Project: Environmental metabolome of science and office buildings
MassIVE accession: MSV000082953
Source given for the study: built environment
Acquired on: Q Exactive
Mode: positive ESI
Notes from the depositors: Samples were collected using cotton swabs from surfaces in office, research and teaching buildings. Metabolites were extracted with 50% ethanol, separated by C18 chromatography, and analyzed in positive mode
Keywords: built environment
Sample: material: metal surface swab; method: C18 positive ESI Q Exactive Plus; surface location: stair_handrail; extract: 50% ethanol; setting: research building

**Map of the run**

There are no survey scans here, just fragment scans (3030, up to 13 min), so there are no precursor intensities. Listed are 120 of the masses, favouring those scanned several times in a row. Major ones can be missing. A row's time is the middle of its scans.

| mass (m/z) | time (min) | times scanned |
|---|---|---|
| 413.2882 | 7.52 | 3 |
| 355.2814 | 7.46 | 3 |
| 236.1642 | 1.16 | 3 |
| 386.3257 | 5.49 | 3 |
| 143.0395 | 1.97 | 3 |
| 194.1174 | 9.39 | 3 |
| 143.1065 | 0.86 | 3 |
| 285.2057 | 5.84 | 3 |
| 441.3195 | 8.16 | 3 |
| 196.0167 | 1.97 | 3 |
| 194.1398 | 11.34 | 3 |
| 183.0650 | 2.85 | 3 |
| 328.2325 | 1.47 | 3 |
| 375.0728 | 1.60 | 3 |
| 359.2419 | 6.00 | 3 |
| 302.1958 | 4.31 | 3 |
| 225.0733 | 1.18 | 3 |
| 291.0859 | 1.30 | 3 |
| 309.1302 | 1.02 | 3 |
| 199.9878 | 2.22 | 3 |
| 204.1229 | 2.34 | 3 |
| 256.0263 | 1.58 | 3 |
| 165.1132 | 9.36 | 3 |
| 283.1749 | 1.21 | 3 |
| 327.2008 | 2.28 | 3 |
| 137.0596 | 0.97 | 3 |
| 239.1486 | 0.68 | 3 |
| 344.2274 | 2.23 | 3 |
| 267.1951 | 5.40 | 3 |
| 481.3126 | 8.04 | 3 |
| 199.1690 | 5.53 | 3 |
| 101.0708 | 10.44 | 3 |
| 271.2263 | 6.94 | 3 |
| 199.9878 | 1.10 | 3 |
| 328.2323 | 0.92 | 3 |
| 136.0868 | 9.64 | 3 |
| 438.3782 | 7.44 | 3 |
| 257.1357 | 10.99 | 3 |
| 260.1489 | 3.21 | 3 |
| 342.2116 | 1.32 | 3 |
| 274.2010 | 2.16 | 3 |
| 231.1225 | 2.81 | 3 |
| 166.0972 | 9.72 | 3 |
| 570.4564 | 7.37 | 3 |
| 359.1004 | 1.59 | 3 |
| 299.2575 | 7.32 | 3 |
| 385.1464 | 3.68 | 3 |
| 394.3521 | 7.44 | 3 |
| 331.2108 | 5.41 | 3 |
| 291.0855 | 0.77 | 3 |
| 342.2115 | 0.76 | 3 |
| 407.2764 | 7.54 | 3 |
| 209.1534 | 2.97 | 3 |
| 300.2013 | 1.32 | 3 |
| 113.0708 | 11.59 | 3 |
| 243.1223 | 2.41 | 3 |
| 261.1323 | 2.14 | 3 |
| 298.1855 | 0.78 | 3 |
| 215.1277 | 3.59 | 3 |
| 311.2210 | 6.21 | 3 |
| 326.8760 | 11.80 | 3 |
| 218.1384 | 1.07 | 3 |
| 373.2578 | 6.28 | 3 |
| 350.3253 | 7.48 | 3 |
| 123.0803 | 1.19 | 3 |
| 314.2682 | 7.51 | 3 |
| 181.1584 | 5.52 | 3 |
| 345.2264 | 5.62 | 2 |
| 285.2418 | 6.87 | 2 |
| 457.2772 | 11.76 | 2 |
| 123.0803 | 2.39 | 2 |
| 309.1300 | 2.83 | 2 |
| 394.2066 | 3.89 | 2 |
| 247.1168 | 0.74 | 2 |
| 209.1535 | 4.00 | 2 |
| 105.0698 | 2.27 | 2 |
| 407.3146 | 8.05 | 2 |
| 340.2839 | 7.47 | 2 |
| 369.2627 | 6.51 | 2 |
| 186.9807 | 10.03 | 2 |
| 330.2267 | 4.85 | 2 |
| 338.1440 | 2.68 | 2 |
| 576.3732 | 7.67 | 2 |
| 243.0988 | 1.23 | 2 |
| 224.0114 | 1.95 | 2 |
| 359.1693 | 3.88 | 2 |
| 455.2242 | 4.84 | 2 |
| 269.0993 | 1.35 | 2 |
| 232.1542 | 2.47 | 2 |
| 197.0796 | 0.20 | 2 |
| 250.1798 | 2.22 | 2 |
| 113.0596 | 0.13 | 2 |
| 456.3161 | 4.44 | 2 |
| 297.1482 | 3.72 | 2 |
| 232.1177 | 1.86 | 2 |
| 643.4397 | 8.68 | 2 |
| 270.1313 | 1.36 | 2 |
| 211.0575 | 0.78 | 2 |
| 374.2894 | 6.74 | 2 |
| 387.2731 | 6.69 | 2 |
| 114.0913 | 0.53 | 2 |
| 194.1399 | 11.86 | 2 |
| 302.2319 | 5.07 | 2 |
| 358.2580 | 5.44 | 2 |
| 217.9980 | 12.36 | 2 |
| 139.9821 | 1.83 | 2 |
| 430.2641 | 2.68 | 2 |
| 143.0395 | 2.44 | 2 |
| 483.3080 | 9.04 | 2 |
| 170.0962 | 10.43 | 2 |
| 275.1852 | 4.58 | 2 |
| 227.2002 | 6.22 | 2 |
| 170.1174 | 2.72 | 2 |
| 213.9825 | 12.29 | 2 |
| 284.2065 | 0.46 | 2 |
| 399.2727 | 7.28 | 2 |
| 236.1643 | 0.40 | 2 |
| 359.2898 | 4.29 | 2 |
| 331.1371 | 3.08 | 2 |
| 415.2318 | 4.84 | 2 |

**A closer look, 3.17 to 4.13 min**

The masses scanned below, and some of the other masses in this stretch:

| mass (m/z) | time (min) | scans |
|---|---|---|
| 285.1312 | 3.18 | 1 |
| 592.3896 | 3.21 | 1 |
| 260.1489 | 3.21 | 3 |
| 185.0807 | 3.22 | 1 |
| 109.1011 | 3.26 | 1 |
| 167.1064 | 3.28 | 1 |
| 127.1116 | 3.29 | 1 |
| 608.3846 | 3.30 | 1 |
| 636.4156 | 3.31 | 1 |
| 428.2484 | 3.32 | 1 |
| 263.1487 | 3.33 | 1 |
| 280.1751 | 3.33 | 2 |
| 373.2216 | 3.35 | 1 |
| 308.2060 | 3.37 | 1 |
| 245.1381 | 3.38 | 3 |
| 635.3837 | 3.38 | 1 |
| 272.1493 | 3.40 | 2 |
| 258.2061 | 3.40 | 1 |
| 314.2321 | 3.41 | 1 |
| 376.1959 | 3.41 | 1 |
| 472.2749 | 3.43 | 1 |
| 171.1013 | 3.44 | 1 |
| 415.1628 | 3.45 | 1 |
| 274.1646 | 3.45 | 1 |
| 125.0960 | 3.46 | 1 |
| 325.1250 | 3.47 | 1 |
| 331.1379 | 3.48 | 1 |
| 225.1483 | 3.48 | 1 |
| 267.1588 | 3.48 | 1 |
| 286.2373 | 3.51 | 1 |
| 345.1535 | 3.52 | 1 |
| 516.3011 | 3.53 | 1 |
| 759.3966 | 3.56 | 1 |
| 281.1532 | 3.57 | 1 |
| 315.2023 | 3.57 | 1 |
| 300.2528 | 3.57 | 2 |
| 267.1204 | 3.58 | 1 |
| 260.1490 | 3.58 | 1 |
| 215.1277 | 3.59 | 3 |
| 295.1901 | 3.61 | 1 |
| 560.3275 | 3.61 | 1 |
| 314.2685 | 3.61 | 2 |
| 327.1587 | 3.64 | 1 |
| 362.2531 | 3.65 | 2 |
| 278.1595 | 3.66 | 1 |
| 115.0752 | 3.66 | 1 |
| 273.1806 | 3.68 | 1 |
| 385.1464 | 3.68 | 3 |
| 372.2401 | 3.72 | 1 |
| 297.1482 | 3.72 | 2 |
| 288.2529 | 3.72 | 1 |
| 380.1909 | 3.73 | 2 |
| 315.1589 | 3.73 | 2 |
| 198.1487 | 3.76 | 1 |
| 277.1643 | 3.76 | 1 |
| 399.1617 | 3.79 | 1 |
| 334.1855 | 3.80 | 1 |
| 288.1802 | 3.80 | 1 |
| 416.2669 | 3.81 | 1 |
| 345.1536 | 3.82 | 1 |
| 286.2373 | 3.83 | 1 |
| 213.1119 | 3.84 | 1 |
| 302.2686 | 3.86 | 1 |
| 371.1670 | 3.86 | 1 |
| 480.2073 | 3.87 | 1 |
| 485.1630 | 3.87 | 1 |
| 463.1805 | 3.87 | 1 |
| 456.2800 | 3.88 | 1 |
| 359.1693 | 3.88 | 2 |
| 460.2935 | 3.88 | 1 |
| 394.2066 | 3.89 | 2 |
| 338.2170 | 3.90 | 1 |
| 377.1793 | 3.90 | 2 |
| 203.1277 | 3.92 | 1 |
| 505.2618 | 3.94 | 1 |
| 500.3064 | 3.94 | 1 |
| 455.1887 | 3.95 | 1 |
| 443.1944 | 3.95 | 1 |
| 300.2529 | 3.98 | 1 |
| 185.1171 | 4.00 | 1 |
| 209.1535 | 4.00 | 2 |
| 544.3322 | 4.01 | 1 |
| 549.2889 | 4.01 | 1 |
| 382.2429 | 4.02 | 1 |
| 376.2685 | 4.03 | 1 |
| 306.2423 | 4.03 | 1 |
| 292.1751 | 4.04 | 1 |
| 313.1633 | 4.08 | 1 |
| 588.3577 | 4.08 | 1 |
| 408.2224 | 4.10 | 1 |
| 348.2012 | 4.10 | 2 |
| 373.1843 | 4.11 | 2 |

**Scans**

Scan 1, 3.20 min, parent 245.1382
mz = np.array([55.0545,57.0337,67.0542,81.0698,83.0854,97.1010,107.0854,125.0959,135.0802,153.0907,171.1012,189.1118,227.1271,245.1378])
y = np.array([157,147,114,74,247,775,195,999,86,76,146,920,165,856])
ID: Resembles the [M+H]+ spectrum of Diethyl 2-methyl-3-oxosuccinate (CCOC(=O)C(=O)C(C)C(=O)OCC, m/z 203.0914); the precursor differs by +C3H6. Ion C12H21O5+, neutral C12H20O5. The link is tentative.
Peaks: m/z 55.0545 C4H7+ (C8H14O5 lost); m/z 57.0337 C3H5O+ (C9H16O4 lost); m/z 67.0542 C5H7+ (C7H14O5 lost); m/z 81.0698 C6H9+ (C6H12O5 lost); m/z 83.0854 C6H11+ (C6H10O5 lost); m/z 97.1010 C7H13+ (C5H8O5 lost); m/z 107.0854 C8H11+ (C4H10O5 lost); m/z 125.0959 C8H13O+ (C4H8O4 lost); m/z 135.0802 C9H11O+; m/z 153.0907 C9H13O2+ (C3H8O3 lost); m/z 171.1012 C9H15O3+ (C3H6O2 lost); m/z 189.1118 C9H17O4+ (C3H4O lost); m/z 245.1378 C12H21O5+ precursor

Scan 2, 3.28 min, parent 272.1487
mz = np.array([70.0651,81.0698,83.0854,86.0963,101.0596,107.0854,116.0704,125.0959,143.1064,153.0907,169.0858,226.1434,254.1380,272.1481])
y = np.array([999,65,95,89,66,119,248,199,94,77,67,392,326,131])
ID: Ion formula C13H22NO5+; adduct and structure open.
Peaks: m/z 70.0651 C4H8N+; m/z 81.0698 C6H9+ (C7H13NO5 lost); m/z 83.0854 C6H11+ (C7H11NO5 lost); m/z 86.0963 C5H12N+ (C8H10O5 lost); m/z 101.0596 C5H9O2+ (C8H13NO3 lost); m/z 107.0854 C8H11+ (C5H11NO5 lost); m/z 116.0704 C5H10NO2+ (C8H12O3 lost); m/z 125.0959 C8H13O+ (C5H9NO4 lost); m/z 143.1064 C8H15O2+ (C5H7NO3 lost); m/z 153.0907 C9H13O2+ (C4H9NO3 lost); m/z 169.0858 C9H13O3+ (C4H9NO2 lost); m/z 226.1434 C12H20NO3+ (CH2O2 lost); m/z 254.1380 C13H20NO4+ (H2O lost); m/z 272.1481 C13H22NO5+ precursor

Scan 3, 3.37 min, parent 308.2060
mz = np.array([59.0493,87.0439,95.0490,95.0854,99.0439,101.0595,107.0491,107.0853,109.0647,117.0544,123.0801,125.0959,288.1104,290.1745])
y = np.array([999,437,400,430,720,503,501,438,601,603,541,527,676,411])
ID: Ion formula probably C14H30NO6+. This ion alone may not settle the call.
Peaks: m/z 59.0493 C3H7O+; m/z 87.0439 C4H7O2+; m/z 95.0490 C6H7O+; m/z 95.0854 C7H11+; m/z 99.0439 C5H7O2+; m/z 101.0595 C5H9O2+; m/z 107.0491 C7H7O+; m/z 107.0853 C8H11+; m/z 109.0647 C7H9O+; m/z 117.0544 C5H9O3+ (C9H21NO3 lost); m/z 123.0801 C8H11O+; m/z 125.0959 C8H13O+

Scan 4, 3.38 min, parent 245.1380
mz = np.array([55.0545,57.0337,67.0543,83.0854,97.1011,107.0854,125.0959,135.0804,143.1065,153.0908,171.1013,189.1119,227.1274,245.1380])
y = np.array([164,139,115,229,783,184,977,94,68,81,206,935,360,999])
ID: Ion formula C12H21O5+; adduct and structure open.
Peaks: m/z 55.0545 C4H7+ (C8H14O5 lost); m/z 57.0337 C3H5O+ (C9H16O4 lost); m/z 67.0543 C5H7+ (C7H14O5 lost); m/z 83.0854 C6H11+ (C6H10O5 lost); m/z 97.1011 C7H13+ (C5H8O5 lost); m/z 107.0854 C8H11+ (C4H10O5 lost); m/z 125.0959 C8H13O+ (C4H8O4 lost); m/z 135.0804 C9H11O+; m/z 143.1065 C8H15O2+ (C4H6O3 lost); m/z 153.0908 C9H13O2+ (C3H8O3 lost); m/z 171.1013 C9H15O3+ (C3H6O2 lost); m/z 189.1119 C9H17O4+ (C3H4O lost); m/z 227.1274 C12H19O4+ (H2O lost); m/z 245.1380 C12H21O5+ precursor

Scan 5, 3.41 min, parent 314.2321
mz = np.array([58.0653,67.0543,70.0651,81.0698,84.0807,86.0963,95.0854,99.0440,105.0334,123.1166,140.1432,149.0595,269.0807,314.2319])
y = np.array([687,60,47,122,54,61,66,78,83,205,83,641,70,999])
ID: Ion formula probably C17H32NO4+.
Peaks: m/z 58.0653 C3H8N+; m/z 67.0543 C5H7+; m/z 70.0651 C4H8N+; m/z 81.0698 C6H9+; m/z 84.0807 C5H10N+; m/z 86.0963 C5H12N+; m/z 95.0854 C7H11+; m/z 99.0440 C5H7O2+; m/z 105.0334 C7H5O+; m/z 123.1166 C9H15+ (C8H17NO4 lost); m/z 140.1432 C9H18N+ (C8H14O4 lost); m/z 149.0595 C9H9O2+; m/z 314.2319 C17H32NO4+ precursor

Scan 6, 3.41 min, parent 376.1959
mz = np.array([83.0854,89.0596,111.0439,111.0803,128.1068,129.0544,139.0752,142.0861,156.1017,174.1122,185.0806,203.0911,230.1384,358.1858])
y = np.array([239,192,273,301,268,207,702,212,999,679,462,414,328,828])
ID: Ion formula C17H30NO8+; adduct and structure open.
Peaks: m/z 83.0854 C6H11+; m/z 89.0596 C4H9O2+; m/z 111.0439 C6H7O2+; m/z 111.0803 C7H11O+; m/z 128.1068 C7H14NO+; m/z 129.0544 C6H9O3+; m/z 139.0752 C8H11O2+; m/z 142.0861 C7H12NO2+; m/z 156.1017 C8H14NO2+; m/z 174.1122 C8H16NO3+; m/z 185.0806 C9H13O4+ (C8H17NO4 lost); m/z 203.0911 C9H15O5+ (C8H15NO3 lost); m/z 230.1384 C11H20NO4+ (C6H10O4 lost); m/z 358.1858 C17H28NO7+ (H2O lost)

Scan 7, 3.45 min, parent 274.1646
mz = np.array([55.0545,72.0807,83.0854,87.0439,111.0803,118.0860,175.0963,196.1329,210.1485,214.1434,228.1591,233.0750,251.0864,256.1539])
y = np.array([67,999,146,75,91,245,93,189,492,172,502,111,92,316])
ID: Likely formula C13H23NO5 ([M+H]+, ion C13H24NO5+).
Possible structures for C13H23NO5 [M+H]+ (probability): 0.15 CC(C)C(NC(=O)CCCCCCC(=O)O)C(=O)O (in silico); 0.85 not listed
Peaks: m/z 55.0545 C4H7+; m/z 72.0807 C4H10N+; m/z 83.0854 C6H11+ (C7H13NO5 lost); m/z 87.0439 C4H7O2+ (C9H17NO3 lost); m/z 111.0803 C7H11O+ (C6H13NO4 lost); m/z 118.0860 C5H12NO2+ (C8H12O3 lost); m/z 175.0963 C8H15O4+ (C5H9NO lost); m/z 196.1329 C11H18NO2+ (C2H6O3 lost); m/z 210.1485 C12H20NO2+ (CH2O2 + H2O lost); m/z 214.1434 C11H20NO3+ (C2H4O2 lost); m/z 228.1591 C12H22NO3+ (CH2O2 lost); m/z 256.1539 C13H22NO4+ (H2O lost)

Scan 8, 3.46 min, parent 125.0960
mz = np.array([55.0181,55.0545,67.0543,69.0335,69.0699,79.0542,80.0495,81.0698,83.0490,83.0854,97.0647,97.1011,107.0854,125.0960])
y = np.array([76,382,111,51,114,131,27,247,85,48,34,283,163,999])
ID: Ion formula C8H13O+; adduct and structure open.
Peaks: m/z 55.0181 C3H3O+ (C5H10 lost); m/z 55.0545 C4H7+ (C4H6O lost); m/z 67.0543 C5H7+ (C3H6O lost); m/z 69.0335 C4H5O+ (C4H8 lost); m/z 69.0699 C5H9+ (C3H4O lost); m/z 79.0542 C6H7+ (C2H6O lost); m/z 81.0698 C6H9+ (C2H4O lost); m/z 83.0490 C5H7O+ (C3H6 lost); m/z 83.0854 C6H11+ (C2H2O lost); m/z 97.0647 C6H9O+ (C2H4 lost); m/z 97.1011 C7H13+ (CO lost); m/z 107.0854 C8H11+ (H2O lost); m/z 125.0960 C8H13O+ precursor

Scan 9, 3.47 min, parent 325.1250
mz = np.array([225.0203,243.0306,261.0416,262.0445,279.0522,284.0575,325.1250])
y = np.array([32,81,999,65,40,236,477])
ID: Ion formula probably C14H22NaO7+. This ion alone may not settle the call. Much of the strong signal is not assigned to this ion.

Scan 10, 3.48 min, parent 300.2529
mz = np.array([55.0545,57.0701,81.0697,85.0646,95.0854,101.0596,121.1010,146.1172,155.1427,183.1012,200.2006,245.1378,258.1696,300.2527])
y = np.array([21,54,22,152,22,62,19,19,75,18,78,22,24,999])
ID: Ion formula C17H34NO3+; adduct and structure open.
Peaks: m/z 55.0545 C4H7+; m/z 57.0701 C4H9+; m/z 81.0697 C6H9+; m/z 85.0646 C5H9O+; m/z 95.0854 C7H11+; m/z 101.0596 C5H9O2+ (C12H25NO lost); m/z 121.1010 C9H13+; m/z 146.1172 C7H16NO2+ (C10H18O lost); m/z 155.1427 C10H19O+ (C7H15NO2 lost); m/z 200.2006 C12H26NO+ (C5H8O2 lost); m/z 300.2527 C17H34NO3+ precursor

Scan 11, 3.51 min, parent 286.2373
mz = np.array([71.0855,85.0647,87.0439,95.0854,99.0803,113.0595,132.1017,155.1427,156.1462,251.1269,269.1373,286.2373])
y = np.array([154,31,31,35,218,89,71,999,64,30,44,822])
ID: Ion formula C16H32NO3+; adduct and structure open.
Peaks: m/z 71.0855 C5H11+; m/z 99.0803 C6H11O+ (C10H21NO2 lost); m/z 113.0595 C6H9O2+ (C10H23NO lost); m/z 132.1017 C6H14NO2+ (C10H18O lost); m/z 155.1427 C10H19O+ (C6H13NO2 lost); m/z 286.2373 C16H32NO3+ precursor

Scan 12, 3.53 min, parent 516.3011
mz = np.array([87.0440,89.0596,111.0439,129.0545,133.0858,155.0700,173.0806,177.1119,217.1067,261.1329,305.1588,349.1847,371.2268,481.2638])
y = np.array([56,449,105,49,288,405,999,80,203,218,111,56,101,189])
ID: Likely formula C22H42O12 ([M+NH4]+, ion C22H46NO12+).
Peaks: m/z 87.0440 C4H7O2+; m/z 89.0596 C4H9O2+; m/z 111.0439 C6H7O2+; m/z 129.0545 C6H9O3+; m/z 133.0858 C6H13O3+; m/z 155.0700 C8H11O3+; m/z 173.0806 C8H13O4+; m/z 177.1119 C8H17O4+; m/z 217.1067 C10H17O5+; m/z 261.1329 C12H21O6+; m/z 371.2268 C16H35O9+ (C6H11NO3 lost); m/z 481.2638 C22H41O11+ (H2O + NH3 lost)

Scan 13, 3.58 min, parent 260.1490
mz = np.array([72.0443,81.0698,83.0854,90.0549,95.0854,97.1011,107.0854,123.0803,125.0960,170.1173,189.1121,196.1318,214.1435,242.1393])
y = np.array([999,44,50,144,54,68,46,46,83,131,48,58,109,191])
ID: Likely formula C12H21NO5 ([M+H]+, ion C12H22NO5+).
Possible structures for C12H21NO5 [M+H]+ (probability): 0.13 CC(NC(=O)CCCCCCCC(=O)O)C(=O)O (in silico); 0.04 O=CN(CCO)C(=O)CCCCCCCC(=O)O (in silico); 0.83 not listed
Peaks: m/z 72.0443 C3H6NO+ (C9H16O4 lost); m/z 81.0698 C6H9+ (C6H13NO5 lost); m/z 83.0854 C6H11+ (C6H11NO5 lost); m/z 90.0549 C3H8NO2+ (C9H14O3 lost); m/z 95.0854 C7H11+ (C5H11NO5 lost); m/z 97.1011 C7H13+ (C5H9NO5 lost); m/z 107.0854 C8H11+ (C4H11NO5 lost); m/z 123.0803 C8H11O+ (C4H11NO4 lost); m/z 125.0960 C8H13O+ (C4H9NO4 lost); m/z 170.1173 C9H16NO2+ (C3H6O3 lost); m/z 189.1121 C9H17O4+ (C3H5NO lost); m/z 214.1435 C11H20NO3+ (CH2O2 lost); m/z 242.1393 C12H20NO4+ (H2O lost)

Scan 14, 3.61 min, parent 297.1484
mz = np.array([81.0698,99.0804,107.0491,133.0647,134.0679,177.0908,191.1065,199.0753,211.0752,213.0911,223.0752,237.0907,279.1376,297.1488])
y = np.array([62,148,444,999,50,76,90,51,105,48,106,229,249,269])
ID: Ion formula C19H21O3+; adduct and structure open.
Peaks: m/z 81.0698 C6H9+; m/z 99.0804 C6H11O+ (C13H10O2 lost); m/z 107.0491 C7H7O+ (C12H14O2 lost); m/z 133.0647 C9H9O+ (C10H12O2 lost); m/z 177.0908 C11H13O2+ (C8H8O lost); m/z 191.1065 C12H15O2+ (C7H6O lost); m/z 199.0753 C13H11O2+ (C6H10O lost); m/z 211.0752 C14H11O2+ (C5H10O lost); m/z 213.0911 C14H13O2+ (C5H8O lost); m/z 223.0752 C15H11O2+ (C4H10O lost); m/z 237.0907 C16H13O2+ (C3H8O lost); m/z 279.1376 C19H19O2+ (H2O lost); m/z 297.1488 C19H21O3+ precursor

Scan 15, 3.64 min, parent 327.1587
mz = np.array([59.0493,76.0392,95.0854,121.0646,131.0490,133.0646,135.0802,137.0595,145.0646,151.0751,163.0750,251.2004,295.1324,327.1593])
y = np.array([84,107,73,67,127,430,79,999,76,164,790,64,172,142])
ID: Ion formula C20H23O4+; adduct and structure open.
Peaks: m/z 59.0493 C3H7O+; m/z 95.0854 C7H11+; m/z 121.0646 C8H9O+; m/z 131.0490 C9H7O+ (C11H16O3 lost); m/z 133.0646 C9H9O+ (C11H14O3 lost); m/z 135.0802 C9H11O+ (C11H12O3 lost); m/z 137.0595 C8H9O2+ (C12H14O2 lost); m/z 145.0646 C10H9O+ (C10H14O3 lost); m/z 151.0751 C9H11O2+ (C11H12O2 lost); m/z 163.0750 C10H11O2+ (C10H12O2 lost); m/z 295.1324 C19H19O3+ (CH4O lost); m/z 327.1593 C20H23O4+ precursor

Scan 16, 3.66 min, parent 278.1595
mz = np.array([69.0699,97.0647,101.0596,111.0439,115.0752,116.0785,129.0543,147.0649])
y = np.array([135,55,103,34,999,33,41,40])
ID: Likely formula C12H20O6 ([M+NH4]+, ion C12H24NO6+).
Possible structures for C12H20O6 [M+NH4]+ (probability): 0.21 6-(5-carboxypentoxy)-6-oxohexanoic acid, O=C(O)CCCCCOC(=O)CCCCC(=O)O; 0.05 2-hydroxy-2-(3-hydroxypentyl)-1,3-dioxonane-4,9-dione, CCC(O)CCC1(O)OC(=O)CCCCC(=O)O1; 0.03 2-hydroxy-2-(5-hydroxypentan-2-yl)-1,3-dioxonane-4,9-dione, CC(CCCO)C1(O)OC(=O)CCCCC(=O)O1; 0.71 not listed
Peaks: m/z 69.0699 C5H9+; m/z 97.0647 C6H9O+ (C6H15NO5 lost); m/z 101.0596 C5H9O2+ (C7H15NO4 lost); m/z 115.0752 C6H11O2+ (C6H13NO4 lost); m/z 129.0543 C6H9O3+ (C6H15NO3 lost); m/z 147.0649 C6H11O4+ (C6H13NO2 lost)

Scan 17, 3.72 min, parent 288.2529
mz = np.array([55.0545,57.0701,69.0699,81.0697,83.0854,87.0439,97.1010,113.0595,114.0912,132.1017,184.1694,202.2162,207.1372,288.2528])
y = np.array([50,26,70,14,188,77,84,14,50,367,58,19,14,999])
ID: Ion formula C16H34NO3+; adduct and structure open.
Peaks: m/z 55.0545 C4H7+; m/z 57.0701 C4H9+; m/z 69.0699 C5H9+; m/z 83.0854 C6H11+; m/z 87.0439 C4H7O2+; m/z 97.1010 C7H13+ (C9H21NO3 lost); m/z 114.0912 C6H12NO+ (C10H22O2 lost); m/z 132.1017 C6H14NO2+ (C10H20O lost); m/z 184.1694 C11H22NO+ (C5H12O2 lost); m/z 202.2162 C12H28NO+ (C4H6O2 lost); m/z 288.2528 C16H34NO3+ precursor

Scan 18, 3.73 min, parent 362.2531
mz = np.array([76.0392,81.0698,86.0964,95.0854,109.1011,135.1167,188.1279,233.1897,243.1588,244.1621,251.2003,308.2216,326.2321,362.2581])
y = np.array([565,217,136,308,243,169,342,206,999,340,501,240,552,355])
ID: Likely formula C18H35NO6 ([M+H]+, ion C18H36NO6+). Class: Carboxylic acids and derivatives.
Possible structures for C18H35NO6 [M+H]+ (probability): 0.18 O=C(O)CNC(=O)CCCCCCCC(O)C(O)CCCCCCO (in silico); 0.82 not listed
Peaks: m/z 76.0392 C2H6NO2+; m/z 81.0698 C6H9+; m/z 86.0964 C5H12N+; m/z 95.0854 C7H11+; m/z 109.1011 C8H13+; m/z 135.1167 C10H15+; m/z 188.1279 C9H18NO3+ (C9H18O3 lost); m/z 233.1897 C16H25O+; m/z 243.1588 C13H23O4+ (C5H13NO2 lost); m/z 251.2003 C16H27O2+; m/z 308.2216 C18H30NO3+ (3 H2O lost); m/z 326.2321 C18H32NO4+ (2 H2O lost)

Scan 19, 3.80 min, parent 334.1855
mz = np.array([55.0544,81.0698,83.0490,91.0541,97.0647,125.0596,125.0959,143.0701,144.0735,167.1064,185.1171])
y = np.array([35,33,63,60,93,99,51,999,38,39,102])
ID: Ion formula probably C15H28NO7+.
Peaks: m/z 83.0490 C5H7O+; m/z 91.0541 C7H7+; m/z 97.0647 C6H9O+; m/z 125.0596 C7H9O2+; m/z 125.0959 C8H13O+; m/z 143.0701 C7H11O3+ (C8H17NO4 lost); m/z 185.1171 C10H17O3+ (C5H11NO4 lost)

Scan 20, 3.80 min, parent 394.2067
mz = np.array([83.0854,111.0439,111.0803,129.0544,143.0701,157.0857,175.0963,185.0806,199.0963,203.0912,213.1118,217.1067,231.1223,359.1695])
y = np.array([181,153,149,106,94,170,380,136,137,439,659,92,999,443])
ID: Likely formula C17H28O9 ([M+NH4]+, ion C17H32NO9+).
Peaks: m/z 83.0854 C6H11+; m/z 111.0439 C6H7O2+; m/z 111.0803 C7H11O+; m/z 129.0544 C6H9O3+; m/z 143.0701 C7H11O3+; m/z 157.0857 C8H13O3+; m/z 175.0963 C8H15O4+; m/z 185.0806 C9H13O4+; m/z 199.0963 C10H15O4+ (C7H17NO5 lost); m/z 203.0912 C9H15O5+ (C8H17NO4 lost); m/z 213.1118 C11H17O4+ (C6H15NO5 lost); m/z 217.1067 C10H17O5+ (C7H15NO4 lost); m/z 231.1223 C11H19O5+ (C6H13NO4 lost); m/z 359.1695 C17H27O8+ (H2O + NH3 lost)

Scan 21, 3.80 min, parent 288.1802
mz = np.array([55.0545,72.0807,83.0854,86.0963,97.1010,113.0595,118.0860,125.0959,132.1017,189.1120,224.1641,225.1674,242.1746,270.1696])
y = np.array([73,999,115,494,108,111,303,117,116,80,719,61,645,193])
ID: Likely formula C14H25NO5 ([M+H]+, ion C14H26NO5+). Class: Carboxylic acids and derivatives.
Possible structures for C14H25NO5 [M+H]+ (probability): 0.18 CC(C)C(NC(=O)CCCCCCCC(=O)O)C(=O)O (in silico); 0.82 not listed
Peaks: m/z 55.0545 C4H7+; m/z 72.0807 C4H10N+; m/z 83.0854 C6H11+; m/z 86.0963 C5H12N+; m/z 97.1010 C7H13+ (C7H13NO5 lost); m/z 113.0595 C6H9O2+ (C8H17NO3 lost); m/z 118.0860 C5H12NO2+ (C9H14O3 lost); m/z 125.0959 C8H13O+ (C6H13NO4 lost); m/z 132.1017 C6H14NO2+ (C8H12O3 lost); m/z 189.1120 C9H17O4+ (C5H9NO lost); m/z 224.1641 C13H22NO2+ (CH2O2 + H2O lost); m/z 242.1746 C13H24NO3+ (CH2O2 lost); m/z 270.1696 C14H24NO4+ (H2O lost)

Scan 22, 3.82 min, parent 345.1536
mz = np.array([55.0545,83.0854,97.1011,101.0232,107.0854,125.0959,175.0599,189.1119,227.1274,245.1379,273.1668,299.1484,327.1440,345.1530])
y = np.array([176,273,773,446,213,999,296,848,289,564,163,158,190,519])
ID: Ion formula C16H25O8+; adduct and structure open. Class: Carboxylic acids and derivatives.
Peaks: m/z 55.0545 C4H7+; m/z 83.0854 C6H11+; m/z 97.1011 C7H13+; m/z 101.0232 C4H5O3+; m/z 107.0854 C8H11+; m/z 125.0959 C8H13O+; m/z 175.0599 C7H11O5+ (C9H14O3 lost); m/z 189.1119 C9H17O4+ (C7H8O4 lost); m/z 227.1274 C12H19O4+ (C4H6O4 lost); m/z 245.1379 C12H21O5+ (C4H4O3 lost); m/z 299.1484 C15H23O6+ (CH2O2 lost); m/z 327.1440 C16H23O7+ (H2O lost); m/z 345.1530 C16H25O8+ precursor

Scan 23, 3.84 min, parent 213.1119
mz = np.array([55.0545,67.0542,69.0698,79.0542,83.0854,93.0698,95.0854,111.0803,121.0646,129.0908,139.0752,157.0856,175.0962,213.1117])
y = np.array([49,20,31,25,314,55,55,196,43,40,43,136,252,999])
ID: Ion formula C11H17O4+; adduct and structure open.
Peaks: m/z 55.0545 C4H7+ (C7H10O4 lost); m/z 67.0542 C5H7+ (C6H10O4 lost); m/z 69.0698 C5H9+ (C6H8O4 lost); m/z 79.0542 C6H7+ (C5H10O4 lost); m/z 83.0854 C6H11+ (C5H6O4 lost); m/z 93.0698 C7H9+ (C4H8O4 lost); m/z 95.0854 C7H11+ (C4H6O4 lost); m/z 111.0803 C7H11O+ (C4H6O3 lost); m/z 121.0646 C8H9O+ (C3H8O3 lost); m/z 129.0908 C7H13O2+ (C4H4O2 lost); m/z 139.0752 C8H11O2+ (C3H6O2 lost); m/z 157.0856 C8H13O3+ (C3H4O lost); m/z 175.0962 C8H15O4+ (C3H2 lost); m/z 213.1117 C11H17O4+ precursor

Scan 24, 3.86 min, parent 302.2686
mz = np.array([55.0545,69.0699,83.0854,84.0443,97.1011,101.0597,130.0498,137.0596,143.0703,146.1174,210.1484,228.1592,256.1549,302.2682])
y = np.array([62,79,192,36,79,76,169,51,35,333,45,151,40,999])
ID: Ion formula C17H36NO3+; adduct and structure open.
Peaks: m/z 55.0545 C4H7+; m/z 69.0699 C5H9+; m/z 83.0854 C6H11+; m/z 84.0443 C4H6NO+; m/z 97.1011 C7H13+; m/z 101.0597 C5H9O2+; m/z 143.0703 C7H11O3+; m/z 146.1174 C7H16NO2+ (C10H20O lost); m/z 302.2682 C17H36NO3+ precursor

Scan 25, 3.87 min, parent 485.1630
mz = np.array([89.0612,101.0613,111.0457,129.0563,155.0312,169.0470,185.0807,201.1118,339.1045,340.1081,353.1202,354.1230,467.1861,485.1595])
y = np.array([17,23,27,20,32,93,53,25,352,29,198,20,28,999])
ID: Likely formula C20H30O12 ([M+Na]+, ion C20H30NaO12+).
Peaks: m/z 155.0312 C5H8NaO4+; m/z 169.0470 C6H10NaO4+; m/z 185.0807 C9H13O4+; m/z 201.1118 C10H17O4+; m/z 339.1045 C14H20NaO8+ (C6H10O4 lost); m/z 353.1202 C15H22NaO8+ (C5H8O4 lost); m/z 485.1595 C20H30NaO12+ precursor

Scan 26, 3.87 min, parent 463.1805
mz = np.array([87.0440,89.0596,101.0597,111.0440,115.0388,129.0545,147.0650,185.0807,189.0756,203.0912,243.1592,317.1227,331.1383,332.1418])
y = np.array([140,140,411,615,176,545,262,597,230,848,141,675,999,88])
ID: Elutes with scan 25, and the two masses fit one molecule, C20H30O12, as [M+Na]+ there and [M+H]+ here. The ion is then C20H31O12+.
Peaks: m/z 87.0440 C4H7O2+; m/z 89.0596 C4H9O2+; m/z 101.0597 C5H9O2+; m/z 111.0440 C6H7O2+; m/z 115.0388 C5H7O3+; m/z 129.0545 C6H9O3+; m/z 147.0650 C6H11O4+; m/z 185.0807 C9H13O4+; m/z 189.0756 C8H13O5+; m/z 203.0912 C9H15O5+; m/z 243.1592 C13H23O4+; m/z 317.1227 C14H21O8+ (C6H10O4 lost); m/z 331.1383 C15H23O8+ (C5H8O4 lost)

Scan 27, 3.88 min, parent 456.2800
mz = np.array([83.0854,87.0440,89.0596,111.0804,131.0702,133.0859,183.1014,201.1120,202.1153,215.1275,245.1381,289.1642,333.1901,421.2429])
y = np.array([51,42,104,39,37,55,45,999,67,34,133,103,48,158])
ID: Likely formula C20H38O10 ([M+NH4]+, ion C20H42NO10+).
Possible structures for C20H38O10 [M+NH4]+ (probability): 0.18 O=C(O)CCCCCCC(=O)OCCOCCOCCOCCOCCOCCO (in silico); 0.82 not listed
Peaks: m/z 83.0854 C6H11+; m/z 87.0440 C4H7O2+; m/z 89.0596 C4H9O2+; m/z 133.0859 C6H13O3+; m/z 183.1014 C10H15O3+; m/z 201.1120 C10H17O4+; m/z 245.1381 C12H21O5+; m/z 421.2429 C20H37O9+ (H2O + NH3 lost)

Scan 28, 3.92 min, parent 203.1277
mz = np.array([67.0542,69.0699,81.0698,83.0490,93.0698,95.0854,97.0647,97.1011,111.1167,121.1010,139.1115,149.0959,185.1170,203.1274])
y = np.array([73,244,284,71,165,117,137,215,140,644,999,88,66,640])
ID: Neutral formula C10H18O4 ([M+H]+); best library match Sebacic acid, SMILES O=C(O)CCCCCCCCC(=O)O. Lipid shorthand: FA 10:1;O2. Belongs to Lipids and lipid-like molecules > Fatty Acyls.
Peaks: m/z 67.0542 C5H7+ (C5H12O4 lost); m/z 69.0699 C5H9+ (C5H10O4 lost); m/z 81.0698 C6H9+ (C4H10O4 lost); m/z 83.0490 C5H7O+ (C5H12O3 lost); m/z 93.0698 C7H9+; m/z 95.0854 C7H11+ (C3H8O4 lost); m/z 97.0647 C6H9O+ (C4H10O3 lost); m/z 97.1011 C7H13+ (C3H6O4 lost); m/z 111.1167 C8H15+ (C2H4O4 lost); m/z 121.1010 C9H13+; m/z 139.1115 C9H15O+ (CH2O2 + H2O lost); m/z 149.0959 C10H13O+ (3 H2O lost); m/z 203.1274 C10H19O4+ precursor

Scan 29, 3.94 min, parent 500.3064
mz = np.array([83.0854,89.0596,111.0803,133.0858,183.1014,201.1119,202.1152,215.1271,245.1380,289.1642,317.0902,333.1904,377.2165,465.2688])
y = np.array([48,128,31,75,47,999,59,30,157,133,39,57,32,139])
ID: Likely formula C22H42O11 ([M+NH4]+, ion C22H46NO11+).
Peaks: m/z 83.0854 C6H11+; m/z 89.0596 C4H9O2+; m/z 133.0858 C6H13O3+; m/z 183.1014 C10H15O3+; m/z 201.1119 C10H17O4+; m/z 245.1380 C12H21O5+; m/z 465.2688 C22H41O10+ (H2O + NH3 lost)

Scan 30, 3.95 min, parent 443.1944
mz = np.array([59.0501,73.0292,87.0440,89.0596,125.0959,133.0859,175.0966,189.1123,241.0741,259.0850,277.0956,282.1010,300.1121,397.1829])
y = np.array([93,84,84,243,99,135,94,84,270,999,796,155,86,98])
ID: By mass alone: 133.0859 C6H13O3+, 125.0959 C8H13O+, 89.0596 C4H9O2+, 87.0440 C4H7O2+.

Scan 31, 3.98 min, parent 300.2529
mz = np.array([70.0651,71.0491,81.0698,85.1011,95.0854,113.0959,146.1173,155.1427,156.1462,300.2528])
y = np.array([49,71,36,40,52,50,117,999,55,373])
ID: Ion formula C17H34NO3+; adduct and structure open.
Peaks: m/z 70.0651 C4H8N+; m/z 71.0491 C4H7O+; m/z 85.1011 C6H13+; m/z 95.0854 C7H11+; m/z 113.0959 C7H13O+ (C10H21NO2 lost); m/z 146.1173 C7H16NO2+ (C10H18O lost); m/z 155.1427 C10H19O+ (C7H15NO2 lost); m/z 300.2528 C17H34NO3+ precursor

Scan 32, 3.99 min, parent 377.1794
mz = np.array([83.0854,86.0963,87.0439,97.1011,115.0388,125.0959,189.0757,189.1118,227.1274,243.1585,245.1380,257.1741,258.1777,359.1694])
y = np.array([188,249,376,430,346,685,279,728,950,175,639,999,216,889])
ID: The ion is best explained as C17H29O9+.
Peaks: m/z 83.0854 C6H11+; m/z 87.0439 C4H7O2+; m/z 97.1011 C7H13+; m/z 115.0388 C5H7O3+; m/z 125.0959 C8H13O+; m/z 189.0757 C8H13O5+ (C9H16O4 lost); m/z 189.1118 C9H17O4+ (C8H12O5 lost); m/z 227.1274 C12H19O4+ (C5H10O5 lost); m/z 243.1585 C13H23O4+ (C4H6O5 lost); m/z 245.1380 C12H21O5+ (C5H8O4 lost); m/z 257.1741 C14H25O4+ (C3H4O5 lost); m/z 359.1694 C17H27O8+ (H2O lost)

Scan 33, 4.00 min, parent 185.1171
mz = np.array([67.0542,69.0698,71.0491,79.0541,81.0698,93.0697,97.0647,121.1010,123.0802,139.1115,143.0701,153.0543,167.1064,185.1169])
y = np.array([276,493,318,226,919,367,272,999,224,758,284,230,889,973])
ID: Appears at about the same time as scan 28, and together they fit one molecule, C10H18O4, as [M+H]+ there and [M+H-H2O]+ here. So this ion is probably C10H17O3+.
Peaks: m/z 67.0542 C5H7+ (C5H10O3 lost); m/z 69.0698 C5H9+ (C5H8O3 lost); m/z 71.0491 C4H7O+ (C6H10O2 lost); m/z 79.0541 C6H7+ (C4H10O3 lost); m/z 81.0698 C6H9+ (C4H8O3 lost); m/z 93.0697 C7H9+ (C3H8O3 lost); m/z 97.0647 C6H9O+ (C4H8O2 lost); m/z 121.1010 C9H13+ (CH2O2 + H2O lost); m/z 123.0802 C8H11O+ (C2H6O2 lost); m/z 139.1115 C9H15O+ (CH2O2 lost); m/z 143.0701 C7H11O3+ (C3H6 lost); m/z 167.1064 C10H15O2+ (H2O lost); m/z 185.1169 C10H17O3+ precursor

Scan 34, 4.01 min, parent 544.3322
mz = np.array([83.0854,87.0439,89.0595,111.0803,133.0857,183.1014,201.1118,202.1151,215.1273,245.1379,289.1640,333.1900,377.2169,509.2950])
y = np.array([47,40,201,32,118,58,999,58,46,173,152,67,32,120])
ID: Tentatively O=C(CCCCCCC(=O)OCCOCCOCCOCCO)OCCOCCOCCOCCO (C24H46O12, [M+NH4]+). Class: Fatty Acyls.
Possible structures for C24H46O12 [M+NH4]+ (probability): 0.62 O=C(CCCCCCC(=O)OCCOCCOCCOCCO)OCCOCCOCCOCCO; 0.38 not listed
Peaks: m/z 83.0854 C6H11+; m/z 87.0439 C4H7O2+; m/z 89.0595 C4H9O2+; m/z 133.0857 C6H13O3+; m/z 183.1014 C10H15O3+; m/z 201.1118 C10H17O4+; m/z 215.1273 C11H19O4+; m/z 245.1379 C12H21O5+; m/z 289.1640 C14H25O6+; m/z 509.2950 C24H45O11+ (H2O + NH3 lost)

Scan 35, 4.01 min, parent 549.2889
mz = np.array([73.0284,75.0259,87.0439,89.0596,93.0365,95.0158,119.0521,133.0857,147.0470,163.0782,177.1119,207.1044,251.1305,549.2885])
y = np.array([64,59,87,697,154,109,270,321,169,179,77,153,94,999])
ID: Comes out with scan 34, and together they fit one molecule, C24H46O12, as [M+NH4]+ there and [M+Na]+ here. Tentatively O=C(CCCCCCC(=O)OCCOCCOCCOCCO)OCCOCCOCCOCCO (C24H46O12, [M+Na]+). This ion alone may not settle the call.
Peaks: m/z 73.0284 C3H5O2+; m/z 87.0439 C4H7O2+; m/z 89.0596 C4H9O2+; m/z 133.0857 C6H13O3+; m/z 177.1119 C8H17O4+; m/z 549.2885 C24H46NaO12+ precursor

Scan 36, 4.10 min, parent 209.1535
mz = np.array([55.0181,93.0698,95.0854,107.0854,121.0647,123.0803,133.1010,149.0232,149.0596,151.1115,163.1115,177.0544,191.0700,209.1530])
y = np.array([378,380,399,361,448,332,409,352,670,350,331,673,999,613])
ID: Ion formula C13H21O2+; adduct and structure open.
Peaks: m/z 55.0181 C3H3O+ (C10H18O lost); m/z 93.0698 C7H9+ (C6H12O2 lost); m/z 95.0854 C7H11+ (C6H10O2 lost); m/z 107.0854 C8H11+ (C5H10O2 lost); m/z 121.0647 C8H9O+ (C5H12O lost); m/z 123.0803 C8H11O+ (C5H10O lost); m/z 133.1010 C10H13+ (C3H8O2 lost); m/z 151.1115 C10H15O+ (C3H6O lost); m/z 163.1115 C11H15O+ (C2H6O lost); m/z 209.1530 C13H21O2+ precursor

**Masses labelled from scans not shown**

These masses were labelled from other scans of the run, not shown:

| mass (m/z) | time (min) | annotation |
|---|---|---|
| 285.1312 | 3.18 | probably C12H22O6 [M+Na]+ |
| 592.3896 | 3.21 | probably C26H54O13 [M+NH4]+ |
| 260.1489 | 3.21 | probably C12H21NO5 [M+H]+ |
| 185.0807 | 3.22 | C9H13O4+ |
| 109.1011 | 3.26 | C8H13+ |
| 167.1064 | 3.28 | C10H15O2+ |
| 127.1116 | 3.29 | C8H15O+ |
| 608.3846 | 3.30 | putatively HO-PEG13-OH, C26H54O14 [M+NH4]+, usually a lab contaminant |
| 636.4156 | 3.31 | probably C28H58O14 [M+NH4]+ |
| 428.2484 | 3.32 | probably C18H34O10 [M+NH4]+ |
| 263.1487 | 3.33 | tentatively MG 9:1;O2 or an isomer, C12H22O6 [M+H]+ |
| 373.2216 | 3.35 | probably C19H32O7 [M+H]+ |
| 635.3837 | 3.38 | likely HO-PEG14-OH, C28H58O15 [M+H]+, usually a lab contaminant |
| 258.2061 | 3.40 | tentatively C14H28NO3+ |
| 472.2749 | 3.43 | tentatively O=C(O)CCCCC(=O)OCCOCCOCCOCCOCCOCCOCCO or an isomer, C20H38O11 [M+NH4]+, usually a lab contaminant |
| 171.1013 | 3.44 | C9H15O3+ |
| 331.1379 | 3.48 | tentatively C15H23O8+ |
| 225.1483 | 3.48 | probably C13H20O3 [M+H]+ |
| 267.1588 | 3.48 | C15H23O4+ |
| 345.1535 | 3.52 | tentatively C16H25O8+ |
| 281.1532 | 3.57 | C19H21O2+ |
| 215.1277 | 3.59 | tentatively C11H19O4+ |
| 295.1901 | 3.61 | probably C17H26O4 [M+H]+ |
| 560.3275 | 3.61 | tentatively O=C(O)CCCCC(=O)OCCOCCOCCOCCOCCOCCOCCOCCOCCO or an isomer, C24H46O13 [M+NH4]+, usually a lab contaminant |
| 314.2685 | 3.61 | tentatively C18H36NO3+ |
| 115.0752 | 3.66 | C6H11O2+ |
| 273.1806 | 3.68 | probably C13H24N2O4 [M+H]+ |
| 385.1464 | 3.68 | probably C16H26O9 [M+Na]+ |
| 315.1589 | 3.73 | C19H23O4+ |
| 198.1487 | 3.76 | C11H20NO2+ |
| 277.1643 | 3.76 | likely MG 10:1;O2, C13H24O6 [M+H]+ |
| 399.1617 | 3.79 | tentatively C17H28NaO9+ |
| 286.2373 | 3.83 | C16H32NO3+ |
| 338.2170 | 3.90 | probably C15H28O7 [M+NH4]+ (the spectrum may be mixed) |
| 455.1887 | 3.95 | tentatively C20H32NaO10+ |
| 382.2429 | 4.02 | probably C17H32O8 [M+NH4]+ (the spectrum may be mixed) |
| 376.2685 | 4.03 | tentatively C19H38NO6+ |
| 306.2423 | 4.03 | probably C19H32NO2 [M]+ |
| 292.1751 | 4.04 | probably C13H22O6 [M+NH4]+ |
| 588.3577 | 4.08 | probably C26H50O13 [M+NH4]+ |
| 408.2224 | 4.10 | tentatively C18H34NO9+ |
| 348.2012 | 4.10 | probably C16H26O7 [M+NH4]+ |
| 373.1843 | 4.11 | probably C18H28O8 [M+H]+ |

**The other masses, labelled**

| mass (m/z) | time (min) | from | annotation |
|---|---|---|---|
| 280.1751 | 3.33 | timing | probably [M+NH4]+ of the molecule that gives 263.1487 (tentatively MG 9:1;O2 or an isomer) |
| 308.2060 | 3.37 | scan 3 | tentatively C14H30NO6+ |
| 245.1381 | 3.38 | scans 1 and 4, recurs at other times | probably C12H20O5 [M+H]+ (perhaps background, or a peak's tail) |
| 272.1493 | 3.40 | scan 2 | C13H22NO5+ |
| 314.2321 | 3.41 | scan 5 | tentatively C17H32NO4+ |
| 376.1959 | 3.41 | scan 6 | C17H30NO8+ |
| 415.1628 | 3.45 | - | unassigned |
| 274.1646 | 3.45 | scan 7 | probably C13H23NO5 [M+H]+ |
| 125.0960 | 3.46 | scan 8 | C8H13O+ |
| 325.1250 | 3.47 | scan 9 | tentatively C14H22NaO7+ (the spectrum may be mixed) |
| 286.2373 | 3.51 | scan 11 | C16H32NO3+ |
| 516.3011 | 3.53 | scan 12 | probably C22H42O12 [M+NH4]+ |
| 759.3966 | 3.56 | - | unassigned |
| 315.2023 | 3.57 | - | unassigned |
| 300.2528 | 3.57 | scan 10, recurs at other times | C17H34NO3+ (perhaps background, or a peak's tail) |
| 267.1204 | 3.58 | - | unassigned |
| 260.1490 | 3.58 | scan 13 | probably C12H21NO5 [M+H]+ |
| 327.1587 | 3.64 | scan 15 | C20H23O4+ |
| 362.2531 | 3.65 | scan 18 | probably C18H35NO6 [M+H]+ |
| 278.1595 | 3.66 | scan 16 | probably C12H20O6 [M+NH4]+ |
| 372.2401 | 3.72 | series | probably an ethoxylated polymer, one of a series 44.026 Da apart in neutral mass |
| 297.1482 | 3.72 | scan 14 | C19H21O3+ |
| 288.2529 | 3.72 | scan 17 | C16H34NO3+ |
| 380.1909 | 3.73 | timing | probably [M+NH4]+ of the molecule that gives 385.1464 (C16H26O9) |
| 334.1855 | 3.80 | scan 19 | tentatively C15H28NO7+ |
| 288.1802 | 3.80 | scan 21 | probably C14H25NO5 [M+H]+ |
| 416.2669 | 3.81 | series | probably an ethoxylated polymer, one of a series 44.026 Da apart in neutral mass |
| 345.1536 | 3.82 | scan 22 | C16H25O8+ |
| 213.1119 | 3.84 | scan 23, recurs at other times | C11H17O4+ (perhaps background, or a peak's tail) |
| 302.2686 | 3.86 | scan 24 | C17H36NO3+ |
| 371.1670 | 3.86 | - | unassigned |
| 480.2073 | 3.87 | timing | probably [M+NH4]+ of the molecule that gives 485.1630 (C20H30O12) |
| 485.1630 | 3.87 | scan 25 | probably C20H30O12 [M+Na]+ |
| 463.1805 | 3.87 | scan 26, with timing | probably [M+H]+ of the molecule that gives 485.1630 (C20H30O12) |
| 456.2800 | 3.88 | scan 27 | probably C20H38O10 [M+NH4]+ |
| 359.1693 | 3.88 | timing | probably [M+H-H2O]+ of the molecule that gives 394.2066 (C17H28O9) |
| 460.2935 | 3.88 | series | probably an ethoxylated polymer, one of a series 44.026 Da apart in neutral mass |
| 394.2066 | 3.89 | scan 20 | probably C17H28O9 [M+NH4]+ |
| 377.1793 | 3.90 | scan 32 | C17H29O9+ |
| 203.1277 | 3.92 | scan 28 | putatively Sebacic acid, C10H18O4 [M+H]+ |
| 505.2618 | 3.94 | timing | probably [M+Na]+ of the molecule that gives 500.3064 (C22H42O11) |
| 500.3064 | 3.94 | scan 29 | probably C22H42O11 [M+NH4]+ |
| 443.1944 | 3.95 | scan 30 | unassigned |
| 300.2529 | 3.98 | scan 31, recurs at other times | C17H34NO3+ (perhaps background, or a peak's tail) |
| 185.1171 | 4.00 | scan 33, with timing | probably [M+H-H2O]+ of the molecule that gives 203.1277 (putatively Sebacic acid) |
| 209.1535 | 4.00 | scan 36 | C13H21O2+ |
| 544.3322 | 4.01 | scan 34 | tentatively O=C(CCCCCCC(=O)OCCOCCOCCOCCO)OCCOCCOCCOCCO, C24H46O12 [M+NH4]+, usually a lab contaminant |
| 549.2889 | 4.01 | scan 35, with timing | probably [M+Na]+ of the molecule that gives 544.3322 (tentatively O=C(CCCCCCC(=O)OCCOCCOCCOCCO)OCCOCCOCCOCCO), usually a lab contaminant |
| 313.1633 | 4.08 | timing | probably [M+H-H2O]+ of the molecule that gives 348.2012 (C16H26O7) |

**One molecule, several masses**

- At 3.33 min, 2 masses probably come from one molecule, tentatively MG 9:1;O2 or an isomer (C12H22O6): 263.1487 [M+H]+ and 280.1751 [M+NH4]+.
- At 3.68 min, 2 masses probably come from one molecule, C16H26O9: 385.1464 [M+Na]+ and 380.1909 [M+NH4]+.
- At 3.87 min, 3 masses probably come from one molecule, C20H30O12: 485.1630 [M+Na]+, 463.1805 [M+H]+ and 480.2073 [M+NH4]+.
- At 3.89 min, 2 masses probably come from one molecule, C17H28O9: 394.2066 [M+NH4]+ and 359.1693 [M+H-H2O]+.
- At 3.92 min, 2 masses probably come from one molecule, putatively Sebacic acid (C10H18O4): 203.1277 [M+H]+ and 185.1171 [M+H-H2O]+.
- At 3.94 min, 2 masses probably come from one molecule, C22H42O11: 500.3064 [M+NH4]+ and 505.2618 [M+Na]+.
- At 4.01 min, 2 masses probably come from one molecule, tentatively O=C(CCCCCCC(=O)OCCOCCOCCOCCO)OCCOCCOCCOCCO (C24H46O12), usually a lab contaminant: 544.3322 [M+NH4]+ and 549.2889 [M+Na]+.
- At 4.10 min, 2 masses probably come from one molecule, C16H26O7: 348.2012 [M+NH4]+ and 313.1633 [M+H-H2O]+.